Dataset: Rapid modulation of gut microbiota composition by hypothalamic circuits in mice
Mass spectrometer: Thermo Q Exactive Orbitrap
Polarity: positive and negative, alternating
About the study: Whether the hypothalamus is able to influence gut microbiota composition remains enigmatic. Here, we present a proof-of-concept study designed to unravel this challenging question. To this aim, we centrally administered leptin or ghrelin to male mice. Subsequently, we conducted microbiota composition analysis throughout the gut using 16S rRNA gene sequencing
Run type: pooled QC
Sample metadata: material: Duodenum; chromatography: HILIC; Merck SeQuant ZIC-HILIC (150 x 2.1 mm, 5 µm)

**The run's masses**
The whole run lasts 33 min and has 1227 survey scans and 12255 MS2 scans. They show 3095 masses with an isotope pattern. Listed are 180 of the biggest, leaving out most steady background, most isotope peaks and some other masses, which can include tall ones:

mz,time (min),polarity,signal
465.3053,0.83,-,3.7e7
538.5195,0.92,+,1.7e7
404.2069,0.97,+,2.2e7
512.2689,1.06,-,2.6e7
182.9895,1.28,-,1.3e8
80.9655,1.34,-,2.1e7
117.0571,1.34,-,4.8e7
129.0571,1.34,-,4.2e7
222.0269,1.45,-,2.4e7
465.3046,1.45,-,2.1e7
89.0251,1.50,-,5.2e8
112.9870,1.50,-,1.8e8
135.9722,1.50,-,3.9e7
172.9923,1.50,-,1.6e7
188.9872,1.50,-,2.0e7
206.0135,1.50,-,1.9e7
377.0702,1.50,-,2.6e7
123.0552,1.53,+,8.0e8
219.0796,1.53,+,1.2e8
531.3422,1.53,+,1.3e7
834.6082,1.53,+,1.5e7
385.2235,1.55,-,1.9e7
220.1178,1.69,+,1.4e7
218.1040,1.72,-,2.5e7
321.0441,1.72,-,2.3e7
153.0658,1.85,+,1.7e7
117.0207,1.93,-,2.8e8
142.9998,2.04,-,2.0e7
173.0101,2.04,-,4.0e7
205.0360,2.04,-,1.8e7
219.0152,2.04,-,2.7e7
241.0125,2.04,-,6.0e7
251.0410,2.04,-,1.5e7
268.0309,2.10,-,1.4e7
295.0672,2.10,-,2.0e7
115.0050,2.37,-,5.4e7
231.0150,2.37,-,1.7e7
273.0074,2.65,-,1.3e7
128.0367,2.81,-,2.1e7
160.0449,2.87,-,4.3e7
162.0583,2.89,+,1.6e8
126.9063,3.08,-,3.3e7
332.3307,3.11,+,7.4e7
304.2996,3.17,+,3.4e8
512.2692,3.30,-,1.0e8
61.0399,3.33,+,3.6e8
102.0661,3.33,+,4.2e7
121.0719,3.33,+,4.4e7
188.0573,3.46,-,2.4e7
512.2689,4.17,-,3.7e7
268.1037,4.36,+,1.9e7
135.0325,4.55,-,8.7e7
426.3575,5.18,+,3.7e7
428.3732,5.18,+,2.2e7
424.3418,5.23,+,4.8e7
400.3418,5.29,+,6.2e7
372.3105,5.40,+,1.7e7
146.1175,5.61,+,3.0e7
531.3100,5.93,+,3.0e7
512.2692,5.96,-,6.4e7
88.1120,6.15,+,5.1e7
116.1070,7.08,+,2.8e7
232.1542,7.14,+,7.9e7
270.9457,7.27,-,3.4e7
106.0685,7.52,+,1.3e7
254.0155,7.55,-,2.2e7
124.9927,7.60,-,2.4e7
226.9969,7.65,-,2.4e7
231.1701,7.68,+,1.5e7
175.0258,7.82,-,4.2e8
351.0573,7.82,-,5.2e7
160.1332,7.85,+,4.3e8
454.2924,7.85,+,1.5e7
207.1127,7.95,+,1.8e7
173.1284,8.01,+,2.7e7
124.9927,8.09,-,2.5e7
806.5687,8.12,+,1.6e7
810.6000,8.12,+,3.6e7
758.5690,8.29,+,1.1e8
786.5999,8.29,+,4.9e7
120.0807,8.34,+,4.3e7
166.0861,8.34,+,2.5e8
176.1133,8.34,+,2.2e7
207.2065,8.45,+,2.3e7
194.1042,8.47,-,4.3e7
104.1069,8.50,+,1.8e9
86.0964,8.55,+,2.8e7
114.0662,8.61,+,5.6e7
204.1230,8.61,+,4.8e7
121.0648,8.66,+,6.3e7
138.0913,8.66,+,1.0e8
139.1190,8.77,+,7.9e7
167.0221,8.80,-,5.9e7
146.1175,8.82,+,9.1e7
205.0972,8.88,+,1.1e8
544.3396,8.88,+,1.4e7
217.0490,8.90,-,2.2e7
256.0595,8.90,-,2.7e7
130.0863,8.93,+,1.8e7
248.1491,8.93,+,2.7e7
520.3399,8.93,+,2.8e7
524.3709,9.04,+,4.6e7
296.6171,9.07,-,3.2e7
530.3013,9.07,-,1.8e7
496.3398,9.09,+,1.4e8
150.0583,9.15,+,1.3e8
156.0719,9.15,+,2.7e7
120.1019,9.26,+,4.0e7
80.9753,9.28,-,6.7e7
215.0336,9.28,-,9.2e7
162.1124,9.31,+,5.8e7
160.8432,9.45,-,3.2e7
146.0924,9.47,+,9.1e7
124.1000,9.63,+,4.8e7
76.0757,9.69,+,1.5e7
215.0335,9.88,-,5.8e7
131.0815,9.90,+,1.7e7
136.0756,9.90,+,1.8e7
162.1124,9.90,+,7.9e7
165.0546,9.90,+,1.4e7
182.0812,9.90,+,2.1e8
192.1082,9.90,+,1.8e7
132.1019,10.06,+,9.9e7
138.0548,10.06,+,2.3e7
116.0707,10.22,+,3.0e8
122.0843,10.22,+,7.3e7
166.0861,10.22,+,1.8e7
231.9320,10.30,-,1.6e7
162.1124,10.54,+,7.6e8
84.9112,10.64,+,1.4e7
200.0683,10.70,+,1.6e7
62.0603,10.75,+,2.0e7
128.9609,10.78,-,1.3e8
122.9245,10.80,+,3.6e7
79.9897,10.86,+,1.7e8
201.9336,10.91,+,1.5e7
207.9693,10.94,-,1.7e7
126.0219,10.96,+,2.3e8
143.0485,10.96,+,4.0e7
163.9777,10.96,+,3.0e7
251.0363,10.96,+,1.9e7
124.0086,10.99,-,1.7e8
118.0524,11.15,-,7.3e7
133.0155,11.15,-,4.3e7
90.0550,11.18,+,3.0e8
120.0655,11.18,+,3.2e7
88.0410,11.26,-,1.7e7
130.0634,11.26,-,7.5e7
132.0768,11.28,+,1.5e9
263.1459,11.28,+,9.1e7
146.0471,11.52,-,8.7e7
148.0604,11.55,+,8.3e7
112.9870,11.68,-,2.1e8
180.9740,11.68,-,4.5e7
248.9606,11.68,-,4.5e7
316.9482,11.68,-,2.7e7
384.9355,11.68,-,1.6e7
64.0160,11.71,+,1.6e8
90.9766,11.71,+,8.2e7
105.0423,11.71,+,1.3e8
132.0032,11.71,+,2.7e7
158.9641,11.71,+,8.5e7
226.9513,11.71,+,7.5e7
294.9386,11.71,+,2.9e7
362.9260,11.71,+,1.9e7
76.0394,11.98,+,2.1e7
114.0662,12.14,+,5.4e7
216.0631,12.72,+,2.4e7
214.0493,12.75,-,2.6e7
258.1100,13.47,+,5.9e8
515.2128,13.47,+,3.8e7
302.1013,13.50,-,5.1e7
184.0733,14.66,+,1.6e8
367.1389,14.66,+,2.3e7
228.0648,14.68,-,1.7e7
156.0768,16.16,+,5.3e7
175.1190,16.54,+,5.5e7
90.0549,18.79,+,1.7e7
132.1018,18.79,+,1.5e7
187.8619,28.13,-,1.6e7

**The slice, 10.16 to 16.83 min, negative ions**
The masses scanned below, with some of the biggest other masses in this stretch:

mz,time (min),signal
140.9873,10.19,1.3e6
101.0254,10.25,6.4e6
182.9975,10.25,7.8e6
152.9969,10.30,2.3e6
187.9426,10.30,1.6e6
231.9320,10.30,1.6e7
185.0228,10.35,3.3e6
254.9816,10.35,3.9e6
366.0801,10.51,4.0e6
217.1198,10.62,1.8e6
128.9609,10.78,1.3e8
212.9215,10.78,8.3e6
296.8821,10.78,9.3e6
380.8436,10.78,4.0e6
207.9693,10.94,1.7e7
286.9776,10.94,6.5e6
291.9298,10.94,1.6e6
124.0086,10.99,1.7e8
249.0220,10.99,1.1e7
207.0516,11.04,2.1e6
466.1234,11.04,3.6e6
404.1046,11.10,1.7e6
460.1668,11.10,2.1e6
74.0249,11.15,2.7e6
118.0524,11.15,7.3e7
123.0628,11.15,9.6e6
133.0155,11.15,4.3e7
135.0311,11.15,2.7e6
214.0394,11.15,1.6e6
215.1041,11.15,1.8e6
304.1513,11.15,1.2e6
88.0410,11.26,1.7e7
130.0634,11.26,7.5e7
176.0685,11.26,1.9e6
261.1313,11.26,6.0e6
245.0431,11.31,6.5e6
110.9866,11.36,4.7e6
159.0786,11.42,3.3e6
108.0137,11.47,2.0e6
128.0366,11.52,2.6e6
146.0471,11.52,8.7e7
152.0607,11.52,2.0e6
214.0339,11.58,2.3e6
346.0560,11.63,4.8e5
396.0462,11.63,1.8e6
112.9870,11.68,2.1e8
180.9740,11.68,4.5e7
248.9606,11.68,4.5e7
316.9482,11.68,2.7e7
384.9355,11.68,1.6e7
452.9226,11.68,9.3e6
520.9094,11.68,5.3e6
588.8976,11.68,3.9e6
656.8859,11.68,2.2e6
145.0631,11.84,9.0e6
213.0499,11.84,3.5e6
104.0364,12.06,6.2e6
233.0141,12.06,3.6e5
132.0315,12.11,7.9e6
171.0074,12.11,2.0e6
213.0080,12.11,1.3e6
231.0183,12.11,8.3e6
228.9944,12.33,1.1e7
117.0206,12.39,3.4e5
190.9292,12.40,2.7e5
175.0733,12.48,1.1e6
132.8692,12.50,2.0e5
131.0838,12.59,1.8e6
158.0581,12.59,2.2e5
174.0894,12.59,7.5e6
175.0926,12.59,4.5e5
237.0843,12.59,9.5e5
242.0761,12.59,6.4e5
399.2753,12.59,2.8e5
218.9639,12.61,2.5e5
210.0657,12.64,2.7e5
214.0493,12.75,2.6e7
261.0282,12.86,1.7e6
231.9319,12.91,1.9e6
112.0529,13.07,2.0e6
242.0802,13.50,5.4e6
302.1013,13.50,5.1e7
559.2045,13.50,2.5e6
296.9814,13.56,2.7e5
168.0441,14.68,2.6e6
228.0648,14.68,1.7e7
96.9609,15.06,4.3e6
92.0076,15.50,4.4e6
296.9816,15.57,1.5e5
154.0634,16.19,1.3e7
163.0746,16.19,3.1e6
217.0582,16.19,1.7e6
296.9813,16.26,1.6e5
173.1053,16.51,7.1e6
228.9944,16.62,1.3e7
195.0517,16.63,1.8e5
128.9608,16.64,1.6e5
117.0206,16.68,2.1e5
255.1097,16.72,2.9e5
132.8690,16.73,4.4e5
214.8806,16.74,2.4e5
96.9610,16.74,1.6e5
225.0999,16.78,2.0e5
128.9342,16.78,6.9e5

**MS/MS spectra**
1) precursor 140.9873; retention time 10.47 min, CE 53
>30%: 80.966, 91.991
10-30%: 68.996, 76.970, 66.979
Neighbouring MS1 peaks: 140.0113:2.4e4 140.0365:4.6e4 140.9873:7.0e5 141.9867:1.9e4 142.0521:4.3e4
Likely inorganic or metal-containing ion. Confidence 0.65.

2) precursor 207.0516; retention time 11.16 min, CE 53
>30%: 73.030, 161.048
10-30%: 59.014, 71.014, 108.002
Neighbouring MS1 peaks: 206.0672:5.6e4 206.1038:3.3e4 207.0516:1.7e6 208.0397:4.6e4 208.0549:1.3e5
Composition C7H11O7-; not identified further. Confidence 1.00.
Assigned peaks: 59.014: C2H3O2- | 71.014: C3H3O2- | 73.030: C3H5O2-

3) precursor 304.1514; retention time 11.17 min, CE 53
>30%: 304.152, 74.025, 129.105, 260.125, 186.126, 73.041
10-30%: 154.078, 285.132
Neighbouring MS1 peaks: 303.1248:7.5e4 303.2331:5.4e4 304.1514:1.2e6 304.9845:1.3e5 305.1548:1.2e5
Composition C12H22N3O6-; not identified further. Confidence 1.00.
Assigned peaks: 73.041: C2H5N2O- | 74.025: C2H4NO2- | 260.125: C10H18N3O5- (loss of C2H4O) | 304.152: C12H22N3O6- precursor

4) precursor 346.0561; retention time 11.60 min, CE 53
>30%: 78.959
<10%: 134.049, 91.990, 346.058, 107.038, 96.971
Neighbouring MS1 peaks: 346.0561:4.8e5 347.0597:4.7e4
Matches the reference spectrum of adenosine 5'-monophosphate. Formula C10H14N5O7P, ion [M-H]-, structure c1(N)ncnc2c1ncn2C1OC(COP(=O)(O)O)C(O)C1O. (Purine nucleotides).
Assigned peaks: 78.959: O3P- metaphosphate | 346.058: C10H13N5O7P- precursor

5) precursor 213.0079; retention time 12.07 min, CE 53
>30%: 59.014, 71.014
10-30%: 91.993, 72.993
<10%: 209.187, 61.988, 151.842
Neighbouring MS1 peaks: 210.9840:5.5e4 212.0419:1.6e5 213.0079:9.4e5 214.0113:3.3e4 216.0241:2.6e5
Formula candidates: C5H9O7S- 0.21. Small ions: 72.993 C2HO3-, 71.014 C3H3O2-, 59.014 C2H3O2-.

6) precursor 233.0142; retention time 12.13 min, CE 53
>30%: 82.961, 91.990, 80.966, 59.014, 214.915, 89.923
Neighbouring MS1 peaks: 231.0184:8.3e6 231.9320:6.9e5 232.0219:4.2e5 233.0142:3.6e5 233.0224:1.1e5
Likely inorganic or metal-containing ion. Confidence 0.65.

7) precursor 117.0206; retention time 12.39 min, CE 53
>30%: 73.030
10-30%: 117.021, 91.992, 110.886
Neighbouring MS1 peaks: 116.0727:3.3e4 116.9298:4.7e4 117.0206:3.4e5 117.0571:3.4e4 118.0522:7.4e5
Tentative composition C5HN4-. This ion alone may not settle the call.

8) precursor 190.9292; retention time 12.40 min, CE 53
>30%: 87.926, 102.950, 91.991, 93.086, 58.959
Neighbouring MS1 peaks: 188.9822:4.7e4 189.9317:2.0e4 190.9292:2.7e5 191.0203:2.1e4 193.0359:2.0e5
Likely inorganic or metal-containing ion. Confidence 0.65.

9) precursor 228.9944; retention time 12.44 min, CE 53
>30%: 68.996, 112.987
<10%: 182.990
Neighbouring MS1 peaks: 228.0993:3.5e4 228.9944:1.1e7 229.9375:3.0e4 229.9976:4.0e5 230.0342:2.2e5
Tentative composition C4H3F6O4-. Confidence 0.84.
Assigned peaks: 68.996: CF3- | 182.990: C3HF6O2- (loss of CH2O2)

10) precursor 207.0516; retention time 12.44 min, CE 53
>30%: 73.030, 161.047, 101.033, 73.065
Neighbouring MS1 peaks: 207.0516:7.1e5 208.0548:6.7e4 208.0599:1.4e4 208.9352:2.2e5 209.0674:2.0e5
Composition C7H11O7-; not identified further. This scan alone may not settle the call.

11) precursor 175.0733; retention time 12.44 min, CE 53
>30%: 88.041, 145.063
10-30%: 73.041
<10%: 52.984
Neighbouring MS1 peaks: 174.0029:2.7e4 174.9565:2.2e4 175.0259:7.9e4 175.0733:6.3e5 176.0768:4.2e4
Likely formula C6H12N2O4 ([M-H]-, ion C6H11N2O4-). Confidence 0.81.
Ranked candidates for C6H12N2O4 [M-H]-: H-ser-ala-oh, CC(NC(=O)C(N)CO)C(=O)O 0.15 | something else 0.85
Assigned peaks: 73.041: C2H5N2O- | 88.041: C3H6NO2- (loss of C3H5NO2)

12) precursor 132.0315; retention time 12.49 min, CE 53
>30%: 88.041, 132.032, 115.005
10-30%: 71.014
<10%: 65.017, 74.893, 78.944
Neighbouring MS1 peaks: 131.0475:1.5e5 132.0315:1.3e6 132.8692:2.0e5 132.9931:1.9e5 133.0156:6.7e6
Losses from the precursor: NH3 to 115.005, CO2 to 88.041. Small ions: 71.014 C3H3O2-.

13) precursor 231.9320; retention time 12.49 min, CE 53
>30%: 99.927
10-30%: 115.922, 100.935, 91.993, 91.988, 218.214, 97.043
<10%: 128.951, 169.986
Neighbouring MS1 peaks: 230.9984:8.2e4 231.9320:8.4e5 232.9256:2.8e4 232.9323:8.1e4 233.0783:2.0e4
Likely inorganic or metal-containing ion. This scan alone may not settle the call. Confidence 0.78.

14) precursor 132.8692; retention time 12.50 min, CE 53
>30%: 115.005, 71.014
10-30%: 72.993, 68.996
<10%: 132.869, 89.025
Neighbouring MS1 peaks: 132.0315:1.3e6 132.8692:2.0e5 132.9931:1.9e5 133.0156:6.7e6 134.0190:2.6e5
No annotation. The spectrum may be mixed.

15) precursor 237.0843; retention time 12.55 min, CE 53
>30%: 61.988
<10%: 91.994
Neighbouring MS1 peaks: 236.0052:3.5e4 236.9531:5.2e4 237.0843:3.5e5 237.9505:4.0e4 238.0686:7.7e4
Formula candidates: C6H13N4O6- 0.11.

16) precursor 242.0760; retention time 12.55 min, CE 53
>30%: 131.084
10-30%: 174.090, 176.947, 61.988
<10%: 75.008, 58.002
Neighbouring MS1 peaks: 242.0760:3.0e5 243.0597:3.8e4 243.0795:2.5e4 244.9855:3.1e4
Tentative composition C7H13N3NaO5-. This ion alone may not settle the call.

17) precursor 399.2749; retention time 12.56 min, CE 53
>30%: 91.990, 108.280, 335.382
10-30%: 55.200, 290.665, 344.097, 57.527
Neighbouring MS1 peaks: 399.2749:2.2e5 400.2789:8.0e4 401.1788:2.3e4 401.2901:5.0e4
Tentative composition C22H39O6-. Much of the strong signal is not assigned to this ion.

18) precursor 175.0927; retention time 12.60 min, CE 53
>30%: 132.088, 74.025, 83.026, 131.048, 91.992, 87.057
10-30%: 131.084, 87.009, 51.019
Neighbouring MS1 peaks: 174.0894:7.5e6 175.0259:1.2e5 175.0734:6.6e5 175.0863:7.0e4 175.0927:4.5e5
Losses from the precursor: HNCO to 132.088. The spectrum may be mixed.

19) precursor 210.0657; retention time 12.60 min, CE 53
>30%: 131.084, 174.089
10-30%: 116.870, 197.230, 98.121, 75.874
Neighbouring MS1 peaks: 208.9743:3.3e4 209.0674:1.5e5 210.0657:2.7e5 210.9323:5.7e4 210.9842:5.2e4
Losses from the precursor: HCl to 174.089. Small ions: 174.089 C6H12N3O3-.

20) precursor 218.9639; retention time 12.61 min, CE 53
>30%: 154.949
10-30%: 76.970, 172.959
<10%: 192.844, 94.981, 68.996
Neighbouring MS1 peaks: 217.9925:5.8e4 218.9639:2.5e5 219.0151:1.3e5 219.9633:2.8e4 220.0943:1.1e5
Tentative composition C3H7O7S2-. Confidence 0.79.
Assigned peaks: 76.970: CHO2S- | 94.981: CH3O3S- | 154.949: C2H3O4S2- (loss of CH2O2 + H2O) | 172.959: C2H5O5S2- (loss of CH2O2)

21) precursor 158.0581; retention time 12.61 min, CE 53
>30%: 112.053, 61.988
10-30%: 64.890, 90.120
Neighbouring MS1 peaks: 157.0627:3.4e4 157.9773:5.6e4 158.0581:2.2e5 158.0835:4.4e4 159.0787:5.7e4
Tentative composition C3H13NO4P-. This scan alone may not settle the call.

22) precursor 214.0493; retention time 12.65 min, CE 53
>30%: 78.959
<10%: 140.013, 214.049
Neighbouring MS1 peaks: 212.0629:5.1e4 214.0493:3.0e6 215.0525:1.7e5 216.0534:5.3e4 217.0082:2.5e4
Likely glycerol-3-phosphoethanolamine, NCCOP(=O)(O)OCC(O)CO (C5H14NO6P, [M-H]-). Confidence 0.77. Likely class: Glycerophospholipids.
Ranked candidates for C5H14NO6P [M-H]-: glycerol-3-phosphoethanolamine, NCCOP(=O)(O)OCC(O)CO 0.77 | NCCOP(=O)(O)OC(CO)CO (in silico) 0.03 | something else 0.20
Assigned peaks: 78.959: O3P- metaphosphate | 214.049: C5H13NO6P- precursor

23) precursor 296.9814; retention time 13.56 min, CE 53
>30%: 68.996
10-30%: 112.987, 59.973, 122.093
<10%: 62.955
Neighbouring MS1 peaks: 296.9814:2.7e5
Tentative composition C5H4F6NaO6-. This ion alone may not settle the call. Confidence 0.82.

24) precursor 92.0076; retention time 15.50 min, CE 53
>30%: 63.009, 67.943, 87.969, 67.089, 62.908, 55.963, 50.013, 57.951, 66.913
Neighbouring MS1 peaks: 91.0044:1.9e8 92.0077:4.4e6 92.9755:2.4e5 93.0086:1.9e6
Likely inorganic or metal-containing ion. Confidence 0.65.

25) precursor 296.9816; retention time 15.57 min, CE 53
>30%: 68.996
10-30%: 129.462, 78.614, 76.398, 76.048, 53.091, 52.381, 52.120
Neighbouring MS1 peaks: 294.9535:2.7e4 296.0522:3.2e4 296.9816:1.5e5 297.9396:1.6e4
Tentative composition C5H4F6NaO6-. This ion alone may not settle the call. Much of the strong signal is not assigned to this ion.

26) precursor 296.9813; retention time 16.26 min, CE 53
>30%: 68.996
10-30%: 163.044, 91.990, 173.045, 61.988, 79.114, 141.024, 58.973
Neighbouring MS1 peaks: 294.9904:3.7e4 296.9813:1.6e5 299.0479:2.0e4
Composition C5H4F6NaO6-; not identified further. This ion alone may not settle the call.

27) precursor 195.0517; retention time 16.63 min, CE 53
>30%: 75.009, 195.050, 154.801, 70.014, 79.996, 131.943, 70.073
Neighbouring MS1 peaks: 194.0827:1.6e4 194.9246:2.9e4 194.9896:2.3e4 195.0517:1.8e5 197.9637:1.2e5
Tentative composition C6H11O7-. This scan alone may not settle the call. Much of the strong signal is not assigned to this ion.

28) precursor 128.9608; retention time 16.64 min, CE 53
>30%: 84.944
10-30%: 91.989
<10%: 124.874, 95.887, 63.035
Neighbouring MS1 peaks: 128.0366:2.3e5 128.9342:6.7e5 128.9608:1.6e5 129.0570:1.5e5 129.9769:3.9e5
Likely inorganic or metal-containing ion. Confidence 0.65. The spectrum may be mixed.

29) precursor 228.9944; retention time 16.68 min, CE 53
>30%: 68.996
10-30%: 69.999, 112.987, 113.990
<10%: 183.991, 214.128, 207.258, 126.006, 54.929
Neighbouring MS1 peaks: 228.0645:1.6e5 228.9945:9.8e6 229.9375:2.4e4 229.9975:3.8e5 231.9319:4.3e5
Composition C4H3F6O4-; not identified further. Confidence 0.97. Likely class: Organooxygen compounds. This scan alone may not settle the call.
Assigned peaks: 68.996: CF3-

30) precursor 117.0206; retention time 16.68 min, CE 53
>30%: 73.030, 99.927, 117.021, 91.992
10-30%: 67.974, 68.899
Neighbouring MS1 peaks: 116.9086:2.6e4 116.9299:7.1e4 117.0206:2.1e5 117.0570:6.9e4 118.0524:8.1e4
Tentative composition C5HN4-. This ion alone may not settle the call.

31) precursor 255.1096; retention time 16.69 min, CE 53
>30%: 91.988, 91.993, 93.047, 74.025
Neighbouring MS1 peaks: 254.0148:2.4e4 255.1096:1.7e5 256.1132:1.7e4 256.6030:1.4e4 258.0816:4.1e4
Composition C10H15N4O4-; not identified further. This scan alone may not settle the call. Much of the strong signal is not assigned to this ion.

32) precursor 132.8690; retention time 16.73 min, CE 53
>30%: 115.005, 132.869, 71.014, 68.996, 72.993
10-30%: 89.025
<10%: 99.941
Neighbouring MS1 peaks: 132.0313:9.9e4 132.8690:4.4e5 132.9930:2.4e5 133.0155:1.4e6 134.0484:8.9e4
Unassigned. The spectrum may be mixed.

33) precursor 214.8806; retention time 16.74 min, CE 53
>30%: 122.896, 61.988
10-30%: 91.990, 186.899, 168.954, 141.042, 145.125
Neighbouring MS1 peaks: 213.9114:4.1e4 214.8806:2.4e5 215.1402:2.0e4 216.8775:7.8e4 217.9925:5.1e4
Likely inorganic or metal-containing ion. Confidence 0.80.

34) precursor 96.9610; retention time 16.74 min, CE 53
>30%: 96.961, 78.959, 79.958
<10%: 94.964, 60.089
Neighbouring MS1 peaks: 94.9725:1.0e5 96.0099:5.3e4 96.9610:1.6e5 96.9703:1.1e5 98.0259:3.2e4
Likely inorganic or metal-containing ion. Confidence 0.65.

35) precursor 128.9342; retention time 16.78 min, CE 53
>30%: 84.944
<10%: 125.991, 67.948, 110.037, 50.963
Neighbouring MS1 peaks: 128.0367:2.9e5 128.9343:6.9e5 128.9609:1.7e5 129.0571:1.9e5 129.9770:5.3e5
Likely inorganic or metal-containing ion. Confidence 0.65.

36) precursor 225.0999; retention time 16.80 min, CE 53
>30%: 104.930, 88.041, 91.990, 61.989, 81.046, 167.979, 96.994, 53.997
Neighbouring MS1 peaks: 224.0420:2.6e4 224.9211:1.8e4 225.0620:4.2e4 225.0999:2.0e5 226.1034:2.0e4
Tentative composition C9H13N4O3-. This scan alone may not settle the call. Confidence 0.70.
Assigned peaks: 81.046: C4H5N2- | 88.041: C3H6NO2- | 96.994: C4HO3-

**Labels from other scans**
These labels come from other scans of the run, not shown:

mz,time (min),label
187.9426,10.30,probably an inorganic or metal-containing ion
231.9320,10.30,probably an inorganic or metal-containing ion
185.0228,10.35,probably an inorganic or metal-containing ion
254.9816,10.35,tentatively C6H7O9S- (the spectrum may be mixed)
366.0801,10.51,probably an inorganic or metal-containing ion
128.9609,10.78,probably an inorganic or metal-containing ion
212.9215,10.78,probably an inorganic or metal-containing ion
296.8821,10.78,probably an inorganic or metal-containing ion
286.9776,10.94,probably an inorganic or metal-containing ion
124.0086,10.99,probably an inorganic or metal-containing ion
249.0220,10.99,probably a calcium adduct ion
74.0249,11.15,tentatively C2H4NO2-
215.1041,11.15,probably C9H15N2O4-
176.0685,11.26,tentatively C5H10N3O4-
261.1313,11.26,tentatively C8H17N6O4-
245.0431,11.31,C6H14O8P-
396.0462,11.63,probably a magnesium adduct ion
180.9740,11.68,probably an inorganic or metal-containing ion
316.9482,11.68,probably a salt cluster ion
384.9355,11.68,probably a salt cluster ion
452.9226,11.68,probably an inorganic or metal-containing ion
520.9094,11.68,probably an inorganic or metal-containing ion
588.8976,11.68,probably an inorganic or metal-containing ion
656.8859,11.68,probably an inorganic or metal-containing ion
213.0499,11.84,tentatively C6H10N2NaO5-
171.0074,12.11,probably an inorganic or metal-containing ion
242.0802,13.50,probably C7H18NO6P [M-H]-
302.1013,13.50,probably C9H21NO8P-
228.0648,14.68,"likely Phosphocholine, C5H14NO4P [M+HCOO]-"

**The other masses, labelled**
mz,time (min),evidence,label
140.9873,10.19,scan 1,probably an inorganic or metal-containing ion
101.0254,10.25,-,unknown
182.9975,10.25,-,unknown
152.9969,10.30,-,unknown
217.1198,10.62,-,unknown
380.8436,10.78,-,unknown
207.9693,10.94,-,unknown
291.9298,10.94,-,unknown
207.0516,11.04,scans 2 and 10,C7H11O7-
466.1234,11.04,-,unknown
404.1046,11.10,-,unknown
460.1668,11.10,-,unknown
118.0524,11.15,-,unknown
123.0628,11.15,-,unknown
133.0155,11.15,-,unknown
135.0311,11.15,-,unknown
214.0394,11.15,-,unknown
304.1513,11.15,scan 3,C12H22N3O6-
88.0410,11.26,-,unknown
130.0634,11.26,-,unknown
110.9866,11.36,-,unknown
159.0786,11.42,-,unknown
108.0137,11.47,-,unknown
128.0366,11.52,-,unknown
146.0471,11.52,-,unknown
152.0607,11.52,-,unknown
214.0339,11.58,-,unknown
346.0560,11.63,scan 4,"putatively adenosine 5'-monophosphate, C10H14N5O7P [M-H]-"
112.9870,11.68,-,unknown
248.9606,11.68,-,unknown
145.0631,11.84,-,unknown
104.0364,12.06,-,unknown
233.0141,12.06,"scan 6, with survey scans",probably an isotope peak of 231.0183
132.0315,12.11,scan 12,unknown
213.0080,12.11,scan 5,unknown
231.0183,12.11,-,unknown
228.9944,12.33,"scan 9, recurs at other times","tentatively C4H3F6O4- (perhaps background, or a peak's tail)"
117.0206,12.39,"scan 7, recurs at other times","tentatively C5HN4- (perhaps background, or a peak's tail)"
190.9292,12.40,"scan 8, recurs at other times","probably an inorganic or metal-containing ion (perhaps background, or a peak's tail)"
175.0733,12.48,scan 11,probably C6H12N2O4 [M-H]-
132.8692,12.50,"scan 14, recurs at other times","unknown (perhaps background, or a peak's tail)"
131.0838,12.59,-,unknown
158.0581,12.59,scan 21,tentatively C3H13NO4P-
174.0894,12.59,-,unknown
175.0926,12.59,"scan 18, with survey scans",probably an isotope peak of 174.0894
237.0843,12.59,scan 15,unknown
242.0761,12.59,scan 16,tentatively C7H13N3NaO5-
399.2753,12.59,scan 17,tentatively C22H39O6- (the spectrum may be mixed)
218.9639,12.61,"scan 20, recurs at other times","tentatively C3H7O7S2- (perhaps background, or a peak's tail)"
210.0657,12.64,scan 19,unknown
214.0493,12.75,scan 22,"likely glycerol-3-phosphoethanolamine, C5H14NO6P [M-H]-"
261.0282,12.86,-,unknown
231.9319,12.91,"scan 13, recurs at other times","probably an inorganic or metal-containing ion (perhaps background, or a peak's tail)"
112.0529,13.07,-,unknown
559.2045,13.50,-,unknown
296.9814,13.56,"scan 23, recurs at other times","tentatively C5H4F6NaO6- (perhaps background, or a peak's tail)"
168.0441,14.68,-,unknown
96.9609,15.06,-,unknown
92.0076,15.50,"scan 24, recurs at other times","probably an inorganic or metal-containing ion (perhaps background, or a peak's tail)"
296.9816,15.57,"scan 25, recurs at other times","tentatively C5H4F6NaO6- (the spectrum may be mixed) (perhaps background, or a peak's tail)"
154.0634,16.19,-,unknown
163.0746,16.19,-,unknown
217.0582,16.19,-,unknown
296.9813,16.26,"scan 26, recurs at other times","probably C5H4F6NaO6- (perhaps background, or a peak's tail)"
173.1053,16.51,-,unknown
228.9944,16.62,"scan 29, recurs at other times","probably C4H3F6O4- (perhaps background, or a peak's tail)"
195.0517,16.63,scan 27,tentatively C6H11O7- (the spectrum may be mixed)
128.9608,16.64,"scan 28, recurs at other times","probably an inorganic or metal-containing ion (perhaps background, or a peak's tail)"
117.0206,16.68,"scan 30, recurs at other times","tentatively C5HN4- (perhaps background, or a peak's tail)"
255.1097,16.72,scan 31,probably C10H15N4O4- (the spectrum may be mixed)
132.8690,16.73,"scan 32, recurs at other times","unknown (perhaps background, or a peak's tail)"
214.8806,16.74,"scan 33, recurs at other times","probably an inorganic or metal-containing ion (perhaps background, or a peak's tail)"
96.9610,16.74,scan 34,probably an inorganic or metal-containing ion
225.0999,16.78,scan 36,tentatively C9H13N4O3-
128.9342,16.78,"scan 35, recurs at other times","probably an inorganic or metal-containing ion (perhaps background, or a peak's tail)"